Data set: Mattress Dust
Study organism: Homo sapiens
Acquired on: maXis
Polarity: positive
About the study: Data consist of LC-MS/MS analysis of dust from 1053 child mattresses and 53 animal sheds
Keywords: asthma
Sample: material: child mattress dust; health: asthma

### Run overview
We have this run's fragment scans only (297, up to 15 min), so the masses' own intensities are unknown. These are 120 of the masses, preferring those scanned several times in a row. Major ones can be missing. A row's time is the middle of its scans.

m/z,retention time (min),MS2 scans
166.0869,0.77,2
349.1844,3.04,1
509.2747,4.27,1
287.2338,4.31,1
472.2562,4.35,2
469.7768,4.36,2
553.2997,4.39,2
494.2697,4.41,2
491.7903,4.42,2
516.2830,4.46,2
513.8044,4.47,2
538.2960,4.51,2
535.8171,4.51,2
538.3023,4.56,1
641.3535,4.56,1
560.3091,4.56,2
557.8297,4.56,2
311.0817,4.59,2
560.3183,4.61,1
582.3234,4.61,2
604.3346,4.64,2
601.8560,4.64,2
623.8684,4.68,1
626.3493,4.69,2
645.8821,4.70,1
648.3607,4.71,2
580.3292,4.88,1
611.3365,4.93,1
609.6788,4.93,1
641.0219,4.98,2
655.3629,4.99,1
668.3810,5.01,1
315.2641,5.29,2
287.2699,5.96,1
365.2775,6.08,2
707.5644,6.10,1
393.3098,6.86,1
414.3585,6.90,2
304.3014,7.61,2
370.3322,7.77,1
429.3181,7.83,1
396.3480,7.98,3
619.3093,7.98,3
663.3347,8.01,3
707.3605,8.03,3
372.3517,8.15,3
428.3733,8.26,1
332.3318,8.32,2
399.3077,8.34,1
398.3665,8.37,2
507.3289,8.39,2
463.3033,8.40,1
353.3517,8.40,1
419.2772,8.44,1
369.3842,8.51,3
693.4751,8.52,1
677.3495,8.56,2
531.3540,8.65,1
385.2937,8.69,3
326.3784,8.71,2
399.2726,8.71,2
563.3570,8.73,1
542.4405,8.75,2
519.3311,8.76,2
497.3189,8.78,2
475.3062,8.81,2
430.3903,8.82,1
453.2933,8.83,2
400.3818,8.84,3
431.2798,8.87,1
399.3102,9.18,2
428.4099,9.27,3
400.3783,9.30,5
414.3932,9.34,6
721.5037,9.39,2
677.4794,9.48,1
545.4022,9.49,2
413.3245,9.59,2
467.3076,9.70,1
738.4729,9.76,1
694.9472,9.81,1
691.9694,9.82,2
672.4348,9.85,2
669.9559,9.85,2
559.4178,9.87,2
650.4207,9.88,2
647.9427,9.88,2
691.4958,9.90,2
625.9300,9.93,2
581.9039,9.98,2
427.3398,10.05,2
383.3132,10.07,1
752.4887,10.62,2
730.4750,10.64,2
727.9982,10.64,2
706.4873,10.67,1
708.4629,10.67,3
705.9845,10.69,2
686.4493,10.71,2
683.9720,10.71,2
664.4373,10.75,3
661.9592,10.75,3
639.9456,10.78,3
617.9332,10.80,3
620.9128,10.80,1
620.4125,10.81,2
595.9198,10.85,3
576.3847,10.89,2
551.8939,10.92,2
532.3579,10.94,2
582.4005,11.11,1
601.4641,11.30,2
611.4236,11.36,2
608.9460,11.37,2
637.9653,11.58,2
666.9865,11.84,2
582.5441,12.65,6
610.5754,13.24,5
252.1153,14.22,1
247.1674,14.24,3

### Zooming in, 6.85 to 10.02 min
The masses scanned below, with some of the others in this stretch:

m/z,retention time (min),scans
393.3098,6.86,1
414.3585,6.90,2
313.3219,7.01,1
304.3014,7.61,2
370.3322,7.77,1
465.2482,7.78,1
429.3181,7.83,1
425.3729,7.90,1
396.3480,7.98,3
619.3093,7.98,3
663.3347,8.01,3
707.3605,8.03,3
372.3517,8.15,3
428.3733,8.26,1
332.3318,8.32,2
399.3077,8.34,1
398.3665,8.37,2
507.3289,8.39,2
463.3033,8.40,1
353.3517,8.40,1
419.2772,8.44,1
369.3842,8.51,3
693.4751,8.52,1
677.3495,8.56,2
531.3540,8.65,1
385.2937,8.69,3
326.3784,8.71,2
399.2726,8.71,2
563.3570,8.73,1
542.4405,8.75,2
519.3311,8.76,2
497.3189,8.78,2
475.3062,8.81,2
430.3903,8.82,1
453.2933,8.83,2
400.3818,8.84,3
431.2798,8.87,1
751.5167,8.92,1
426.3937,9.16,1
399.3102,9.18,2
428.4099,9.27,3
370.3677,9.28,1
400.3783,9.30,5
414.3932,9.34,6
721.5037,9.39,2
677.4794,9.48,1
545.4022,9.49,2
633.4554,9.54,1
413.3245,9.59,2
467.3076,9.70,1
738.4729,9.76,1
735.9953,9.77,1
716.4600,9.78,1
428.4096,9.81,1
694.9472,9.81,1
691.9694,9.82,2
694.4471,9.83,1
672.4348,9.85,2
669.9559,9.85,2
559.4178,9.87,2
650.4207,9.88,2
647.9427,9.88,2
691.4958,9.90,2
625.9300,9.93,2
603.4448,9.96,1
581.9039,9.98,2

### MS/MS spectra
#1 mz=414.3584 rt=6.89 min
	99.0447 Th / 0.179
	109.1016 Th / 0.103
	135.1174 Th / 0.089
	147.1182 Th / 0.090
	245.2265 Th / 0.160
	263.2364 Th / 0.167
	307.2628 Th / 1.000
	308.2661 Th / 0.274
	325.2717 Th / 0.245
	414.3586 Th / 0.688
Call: Ion formula probably C24H48NO4+. Some main peaks are unassigned, so the spectrum may be mixed.

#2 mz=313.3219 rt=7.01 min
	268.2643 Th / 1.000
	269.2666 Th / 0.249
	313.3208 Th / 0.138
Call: Likely N-[3-(dimethylamino)propyl]tetradecanamide, CCCCCCCCCCCCCC(=O)NCCCN(C)C or a close isomer (C19H40N2O, [M+H]+). (p = 0.81). Likely class: Fatty Acyls.
Annotated peaks: m/z 313.3208 C19H41N2O+ precursor; m/z 268.2643 C17H34NO+ loss of C2H7N

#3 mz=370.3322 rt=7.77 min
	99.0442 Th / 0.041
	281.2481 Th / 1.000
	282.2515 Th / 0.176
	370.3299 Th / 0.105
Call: Ion C22H44NO3+, likely [M]+ of C22H44NO3; structure open. (p = 0.79).
Annotated peaks: m/z 370.3299 C22H44NO3+ precursor; m/z 281.2481 C18H33O2+ loss of C4H11NO; m/z 99.0442 C5H7O2+
Structure candidates for C22H44NO3 [M]+, most likely first: CCCCCCC=CCCCCCCCC(=O)OCC[N+](C)(C)CCO (in silico): 0.19; none of these: 0.81

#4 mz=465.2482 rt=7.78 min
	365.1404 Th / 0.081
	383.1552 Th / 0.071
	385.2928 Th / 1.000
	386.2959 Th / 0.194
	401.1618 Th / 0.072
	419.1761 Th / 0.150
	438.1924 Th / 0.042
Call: [M+Na]+ of C20H42O8S; a weak lead is CCCCCCCCCCCCOCCOCCOCCOCCOS(=O)(=O)O or something close to it. (p = 0.66).
Annotated peaks: m/z 385.2928 C20H42NaO5+ loss of SO3

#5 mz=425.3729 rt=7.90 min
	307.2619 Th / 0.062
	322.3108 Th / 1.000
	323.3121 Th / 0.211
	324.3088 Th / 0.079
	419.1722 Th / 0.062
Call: [M+H]+ of C25H48N2O3; a weak lead is CCCCCCCCC=CCCCCCCCC(=O)NCCC[N+](C)(C)CC(=O)[O-] or something close to it. (p = 0.69).
Annotated peaks: m/z 322.3108 C21H40NO+; m/z 307.2619 C20H35O2+

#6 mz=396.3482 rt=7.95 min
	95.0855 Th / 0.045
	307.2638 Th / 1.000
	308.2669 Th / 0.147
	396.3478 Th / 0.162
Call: Ion formula probably C24H46NO3+. (p = 0.63).
Annotated peaks: m/z 396.3478 C24H46NO3+ precursor; m/z 307.2638 C20H35O2+ loss of C4H11NO; m/z 95.0855 C7H11+
Structure candidates for C24H46NO3 [M]+, most likely first: CCCCCC=CCC=CCCCCCCCC(=O)OCC[N+](C)(C)CCO (in silico): 0.16; none of these: 0.84

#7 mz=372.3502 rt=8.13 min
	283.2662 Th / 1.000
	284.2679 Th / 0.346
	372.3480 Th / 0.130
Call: [M]+ of C22H46NO3; a weak lead is 2-hexadecanoyloxyethyl-(2-hydroxyethyl)-dimethylazanium, CCCCCCCCCCCCCCCC(=O)OCC[N+](C)(C)CCO or something close to it. (p = 0.63).
Annotated peaks: m/z 372.3480 C22H46NO3+ precursor; m/z 283.2662 C18H35O2+ loss of C4H11NO

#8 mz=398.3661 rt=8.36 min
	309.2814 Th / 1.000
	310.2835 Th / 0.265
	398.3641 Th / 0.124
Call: [M]+ of C24H48NO3; a weak lead is CCCCCCCCC=CCCCCCCCC(=O)OCC[N+](C)(C)CCO or something close to it. (p = 0.58). Likely class: Fatty Acyls.
Annotated peaks: m/z 398.3641 C24H48NO3+ precursor; m/z 309.2814 C20H37O2+ loss of C4H11NO

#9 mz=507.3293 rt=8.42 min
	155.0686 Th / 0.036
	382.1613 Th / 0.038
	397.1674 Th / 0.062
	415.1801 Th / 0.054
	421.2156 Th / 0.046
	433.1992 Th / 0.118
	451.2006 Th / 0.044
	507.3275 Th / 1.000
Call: Ion formula probably C29H47O7+. A better scan would help confirm this.

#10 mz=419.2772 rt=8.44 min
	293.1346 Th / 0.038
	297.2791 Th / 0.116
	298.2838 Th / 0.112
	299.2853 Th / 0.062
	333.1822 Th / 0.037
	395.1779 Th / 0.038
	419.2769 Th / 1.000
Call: Ion formula probably C23H40NaO5+. Another ion of the same compound would help confirm this. (p = 0.69).
Annotated peaks: m/z 419.2769 C23H40NaO5+ precursor; m/z 297.2791 C19H37O2+; m/z 293.1346 C14H22NaO5+

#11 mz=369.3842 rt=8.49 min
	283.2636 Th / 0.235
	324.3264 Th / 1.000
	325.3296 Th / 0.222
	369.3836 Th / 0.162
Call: Likely Stearamidopropyl dimethylamine, CCCCCCCCCCCCCCCCCC(=O)NCCCN(C)C or a close isomer (C23H48N2O, [M+H]+). (p = 0.80). Likely class: Fatty Acyls.
Annotated peaks: m/z 369.3836 C23H49N2O+ precursor; m/z 324.3264 C21H42NO+ loss of C2H7N

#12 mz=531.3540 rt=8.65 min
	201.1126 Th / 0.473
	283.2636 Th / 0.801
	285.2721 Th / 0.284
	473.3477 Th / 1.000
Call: Ion formula probably C26H52NaO9+. A better scan would help confirm this. (p = 0.63).
Annotated peaks: m/z 283.2636 C18H35O2+; m/z 201.1126 C10H17O4+
Structure candidates for C26H52O9 [M+Na]+, most likely first: CCCCCCCCCCCCOCCOCCOCCOCCOCCOCCOCC(=O)O: 0.37; none of these: 0.63

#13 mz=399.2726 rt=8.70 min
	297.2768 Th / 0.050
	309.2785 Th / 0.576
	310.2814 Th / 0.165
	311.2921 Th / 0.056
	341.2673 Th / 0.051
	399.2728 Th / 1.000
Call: Candidate ion formulas, none certain: C22H39O6+ 0.40.

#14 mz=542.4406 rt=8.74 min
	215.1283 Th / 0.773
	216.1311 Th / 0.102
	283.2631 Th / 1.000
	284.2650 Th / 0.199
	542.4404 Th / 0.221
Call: Ion formula probably C31H60NO6+. (p = 0.67).
Annotated peaks: m/z 542.4404 C31H60NO6+ precursor; m/z 283.2631 C18H35O2+; m/z 215.1283 C11H19O4+
Structure candidates for C31H60NO6 [M]+, most likely first: CCCCCCCCCCCCCCCC(=O)OCC[N+](C)(C)CCOC(=O)CCCCCCCC(=O)O (in silico): 0.15; none of these: 0.85

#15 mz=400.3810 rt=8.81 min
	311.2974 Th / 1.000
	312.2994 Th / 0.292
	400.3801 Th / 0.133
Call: [M]+ of C24H50NO3; a weak lead is 2-hydroxyethyl-dimethyl-(2-octadecanoyloxyethyl)azanium, CCCCCCCCCCCCCCCCCC(=O)OCC[N+](C)(C)CCO or something close to it. (p = 0.59).
Annotated peaks: m/z 400.3801 C24H50NO3+ precursor; m/z 311.2974 C20H39O2+ loss of C4H11NO

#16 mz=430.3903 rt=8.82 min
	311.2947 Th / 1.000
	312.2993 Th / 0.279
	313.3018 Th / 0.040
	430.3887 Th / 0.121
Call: [M]+ of C25H52NO4; a weak lead is bis(2-hydroxyethyl)-methyl-(2-octadecanoyloxyethyl)azanium, CCCCCCCCCCCCCCCCCC(=O)OCC[N+](C)(CCO)CCO or something close to it. (p = 0.62).
Annotated peaks: m/z 430.3887 C25H52NO4+ precursor; m/z 311.2947 C20H39O2+

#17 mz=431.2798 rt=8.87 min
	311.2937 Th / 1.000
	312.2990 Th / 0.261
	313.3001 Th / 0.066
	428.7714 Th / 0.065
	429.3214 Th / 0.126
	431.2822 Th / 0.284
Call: Ion formula C26H39O5+; adduct and structure open. A better scan would help confirm this.

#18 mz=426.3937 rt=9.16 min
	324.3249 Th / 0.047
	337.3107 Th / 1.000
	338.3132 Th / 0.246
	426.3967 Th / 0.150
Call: Ion formula probably C26H52NO3+. (p = 0.74).
Annotated peaks: m/z 426.3967 C26H52NO3+ precursor; m/z 337.3107 C22H41O2+ loss of C4H11NO; m/z 324.3249 C21H42NO+

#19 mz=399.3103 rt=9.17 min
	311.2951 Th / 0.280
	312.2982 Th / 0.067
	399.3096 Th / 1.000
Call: [M+Na]+ of C21H44O5; a weak lead is 2-[2-[2-(2-tridecan-7-yloxyethoxy)ethoxy]ethoxy]ethanol, CCCCCCC(CCCCCC)OCCOCCOCCOCCO or something close to it. (p = 0.51). Likely class: Organooxygen compounds. Another ion of the same compound would help confirm this.
Annotated peaks: m/z 399.3096 C21H44NaO5+ precursor; m/z 311.2951 C20H39O2+

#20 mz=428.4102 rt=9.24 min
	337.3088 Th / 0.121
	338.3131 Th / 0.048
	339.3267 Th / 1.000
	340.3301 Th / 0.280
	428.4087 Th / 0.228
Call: Ion C26H54NO3+, likely [M]+ of C26H54NO3; structure open. (p = 0.81).
Annotated peaks: m/z 428.4087 C26H54NO3+ precursor; m/z 339.3267 C22H43O2+ loss of C4H11NO
Structure candidates for C26H54NO3 [M]+, most likely first: CCCCCCCCCCCCCCCCCCCC(=O)OCC[N+](C)(C)CCO (in silico): 0.17; none of these: 0.83

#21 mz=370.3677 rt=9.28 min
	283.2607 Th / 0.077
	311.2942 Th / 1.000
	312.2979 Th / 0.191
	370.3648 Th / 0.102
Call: Likely Choline stearate, CCCCCCCCCCCCCCCCCC(=O)OCC[N+](C)(C)C or a close isomer (C23H48NO2, [M]+). (p = 0.80).
Annotated peaks: m/z 370.3648 C23H48NO2+ precursor; m/z 311.2942 C20H39O2+ loss of C3H9N; m/z 283.2607 C18H35O2+ loss of C5H13N

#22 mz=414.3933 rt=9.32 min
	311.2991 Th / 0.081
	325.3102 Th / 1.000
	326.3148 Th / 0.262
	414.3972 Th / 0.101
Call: Ion C25H52NO3+, likely [M]+ of C25H52NO3; structure open. (p = 0.84).
Annotated peaks: m/z 414.3972 C25H52NO3+ precursor; m/z 325.3102 C21H41O2+ loss of C4H11NO
Structure candidates for C25H52NO3 [M]+, most likely first: CCCCCCCCCCCCCCCCCC(=O)OCCC[N+](C)(C)CCO (in silico): 0.11; none of these: 0.89

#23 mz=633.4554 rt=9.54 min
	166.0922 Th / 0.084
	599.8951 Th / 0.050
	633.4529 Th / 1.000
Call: Ion formula C32H66NaO10+; adduct and structure open. Another ion of the same compound would help confirm this.

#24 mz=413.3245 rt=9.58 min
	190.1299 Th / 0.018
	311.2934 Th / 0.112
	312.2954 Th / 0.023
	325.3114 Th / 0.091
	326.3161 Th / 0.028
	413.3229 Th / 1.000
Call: Ion C22H46NaO5+, likely [M+Na]+ of C22H46O5; structure open. Another ion of the same compound would help confirm this. (p = 0.76).
Annotated peaks: m/z 413.3229 C22H46NaO5+ precursor; m/z 325.3114 C21H41O2+; m/z 311.2934 C20H39O2+

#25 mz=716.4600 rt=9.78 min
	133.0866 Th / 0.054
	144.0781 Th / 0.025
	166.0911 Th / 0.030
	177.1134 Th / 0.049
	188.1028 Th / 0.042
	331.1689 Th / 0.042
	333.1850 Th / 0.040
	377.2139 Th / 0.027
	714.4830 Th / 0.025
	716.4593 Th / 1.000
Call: Ion formula probably C34H70NO12S+. A better scan would help confirm this. (p = 0.71)

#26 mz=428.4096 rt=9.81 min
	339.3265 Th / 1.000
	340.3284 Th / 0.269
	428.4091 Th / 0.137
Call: Ion C26H54NO3+, likely [M]+ of C26H54NO3; structure open. (p = 0.80).
Annotated peaks: m/z 428.4091 C26H54NO3+ precursor; m/z 339.3265 C22H43O2+ loss of C4H11NO
Structure candidates for C26H54NO3 [M]+, most likely first: CCCCCCCCCCCCCCCCCCCC(=O)OCC[N+](C)(C)CCO (in silico): 0.17; none of these: 0.83

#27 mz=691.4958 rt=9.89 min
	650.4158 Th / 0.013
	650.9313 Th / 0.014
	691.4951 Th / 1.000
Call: Ion formula probably C35H72NaO11+. A better scan would help confirm this.

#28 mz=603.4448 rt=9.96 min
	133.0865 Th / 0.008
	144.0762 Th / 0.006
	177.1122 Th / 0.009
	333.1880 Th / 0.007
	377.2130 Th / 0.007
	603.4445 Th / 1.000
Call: Ion C31H64NaO9+, likely [M+Na]+ of C31H64O9; structure open. (p = 0.82).
Annotated peaks: m/z 603.4445 C31H64NaO9+ precursor; m/z 377.2130 C16H34NaO8+; m/z 333.1880 C14H30NaO7+
Structure candidates for C31H64O9 [M+Na]+, most likely first: CCCCCCCCCCCCCOCCOCCOCCOCCOCCOCCOCCOCCOCC: 0.16; CCCCCCCCCCCCCCCOCCOCCOCCOCCOCCOCCOCCOCCO: 0.05; CCCCCCCCCCCCOCC(C)OCC(C)OCC(C)OCCOCCOCCOCCOCCO: 0.04; none of these: 0.75

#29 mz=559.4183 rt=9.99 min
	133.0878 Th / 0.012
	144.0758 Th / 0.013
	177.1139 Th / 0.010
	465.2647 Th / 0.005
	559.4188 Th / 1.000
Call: Ion formula probably C29H60NaO8+. Another ion of the same compound would help confirm this.

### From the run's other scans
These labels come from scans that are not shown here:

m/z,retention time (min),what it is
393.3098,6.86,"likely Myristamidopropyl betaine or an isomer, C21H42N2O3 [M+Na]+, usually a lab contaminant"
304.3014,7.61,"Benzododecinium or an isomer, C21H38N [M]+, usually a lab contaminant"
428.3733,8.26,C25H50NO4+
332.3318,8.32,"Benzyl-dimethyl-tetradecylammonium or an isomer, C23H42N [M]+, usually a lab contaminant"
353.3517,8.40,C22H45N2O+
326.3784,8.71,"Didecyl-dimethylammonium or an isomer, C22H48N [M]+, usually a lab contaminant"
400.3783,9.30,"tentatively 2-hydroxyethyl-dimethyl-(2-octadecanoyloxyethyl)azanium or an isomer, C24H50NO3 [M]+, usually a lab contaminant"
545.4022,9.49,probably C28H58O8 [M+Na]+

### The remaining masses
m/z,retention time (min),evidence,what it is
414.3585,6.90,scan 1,tentatively C24H48NO4+ (the spectrum may be mixed)
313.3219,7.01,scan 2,"likely N-[3-(dimethylamino)propyl]tetradecanamide or an isomer, C19H40N2O [M+H]+, usually a lab contaminant"
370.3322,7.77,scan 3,probably C22H44NO3 [M]+
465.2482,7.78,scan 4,"tentatively CCCCCCCCCCCCOCCOCCOCCOCCOS(=O)(=O)O or an isomer, C20H42O8S [M+Na]+, usually a lab contaminant"
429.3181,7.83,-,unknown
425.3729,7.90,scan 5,"tentatively CCCCCCCCC=CCCCCCCCC(=O)NCCC[N+](C)(C)CC(=O)[O-] or an isomer, C25H48N2O3 [M+H]+, usually a lab contaminant"
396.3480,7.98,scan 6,tentatively C24H46NO3+
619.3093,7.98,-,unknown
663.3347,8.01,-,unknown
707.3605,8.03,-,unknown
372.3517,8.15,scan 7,"tentatively 2-hexadecanoyloxyethyl-(2-hydroxyethyl)-dimethylazanium or an isomer, C22H46NO3 [M]+"
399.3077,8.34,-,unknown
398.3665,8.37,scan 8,"tentatively CCCCCCCCC=CCCCCCCCC(=O)OCC[N+](C)(C)CCO or an isomer, C24H48NO3 [M]+, usually a lab contaminant"
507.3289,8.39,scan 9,tentatively C29H47O7+
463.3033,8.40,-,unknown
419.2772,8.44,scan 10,tentatively C23H40NaO5+
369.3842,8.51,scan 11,"likely Stearamidopropyl dimethylamine or an isomer, C23H48N2O [M+H]+, usually a lab contaminant"
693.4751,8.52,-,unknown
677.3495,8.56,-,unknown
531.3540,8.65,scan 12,tentatively C26H52NaO9+
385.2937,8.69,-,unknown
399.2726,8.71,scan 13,unknown
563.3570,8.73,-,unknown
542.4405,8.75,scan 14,tentatively C31H60NO6+
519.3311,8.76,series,"probably a PEG-type polymer or detergent, one of a series with steps of C2H4O"
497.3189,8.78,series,"probably a PEG-type polymer or detergent, one of a series with steps of C2H4O"
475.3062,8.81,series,"probably a PEG-type polymer or detergent, one of a series with steps of C2H4O"
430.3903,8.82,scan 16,"tentatively bis(2-hydroxyethyl)-methyl-(2-octadecanoyloxyethyl)azanium or an isomer, C25H52NO4 [M]+, usually a lab contaminant"
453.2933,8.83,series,"probably a PEG-type polymer or detergent, one of a series with steps of C2H4O"
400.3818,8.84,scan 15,"tentatively 2-hydroxyethyl-dimethyl-(2-octadecanoyloxyethyl)azanium or an isomer, C24H50NO3 [M]+, usually a lab contaminant"
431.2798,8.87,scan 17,"probably C26H39O5+, in a PEG-type series, so probably a contaminant"
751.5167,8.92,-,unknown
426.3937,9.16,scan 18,tentatively C26H52NO3+
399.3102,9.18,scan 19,"tentatively 2-[2-[2-(2-tridecan-7-yloxyethoxy)ethoxy]ethoxy]ethanol or an isomer, C21H44O5 [M+Na]+, usually a lab contaminant"
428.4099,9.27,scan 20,probably C26H54NO3 [M]+
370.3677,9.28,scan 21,"likely Choline stearate or an isomer, C23H48NO2 [M]+"
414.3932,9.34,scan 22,probably C25H52NO3 [M]+
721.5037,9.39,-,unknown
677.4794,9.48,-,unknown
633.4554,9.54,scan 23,probably C32H66NaO10+
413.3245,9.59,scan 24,probably C22H46O5 [M+Na]+
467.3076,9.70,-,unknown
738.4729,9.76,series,"probably a PEG-type polymer or detergent, one of a series with steps of C2H4O"
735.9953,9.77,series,"probably a PEG-type polymer or detergent, one of a series with steps of C2H4O"
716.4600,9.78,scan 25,"tentatively C34H70NO12S+, in a PEG-type series, so probably a contaminant"
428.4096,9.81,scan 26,probably C26H54NO3 [M]+
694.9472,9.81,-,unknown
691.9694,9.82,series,"probably a PEG-type polymer or detergent, one of a series with steps of C2H4O"
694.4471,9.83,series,"probably a PEG-type polymer or detergent, one of a series with steps of C2H4O"
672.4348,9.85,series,"probably a PEG-type polymer or detergent, one of a series with steps of C2H4O"
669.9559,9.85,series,"probably a PEG-type polymer or detergent, one of a series with steps of C2H4O"
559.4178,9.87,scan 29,tentatively C29H60NaO8+
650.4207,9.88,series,"probably a PEG-type polymer or detergent, one of a series with steps of C2H4O"
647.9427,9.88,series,"probably a PEG-type polymer or detergent, one of a series with steps of C2H4O"
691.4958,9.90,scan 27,tentatively C35H72NaO11+
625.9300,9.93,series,"probably a PEG-type polymer or detergent, one of a series with steps of C2H4O"
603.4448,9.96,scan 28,probably C31H64O9 [M+Na]+
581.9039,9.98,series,"probably a PEG-type polymer or detergent, one of a series with steps of C2H4O"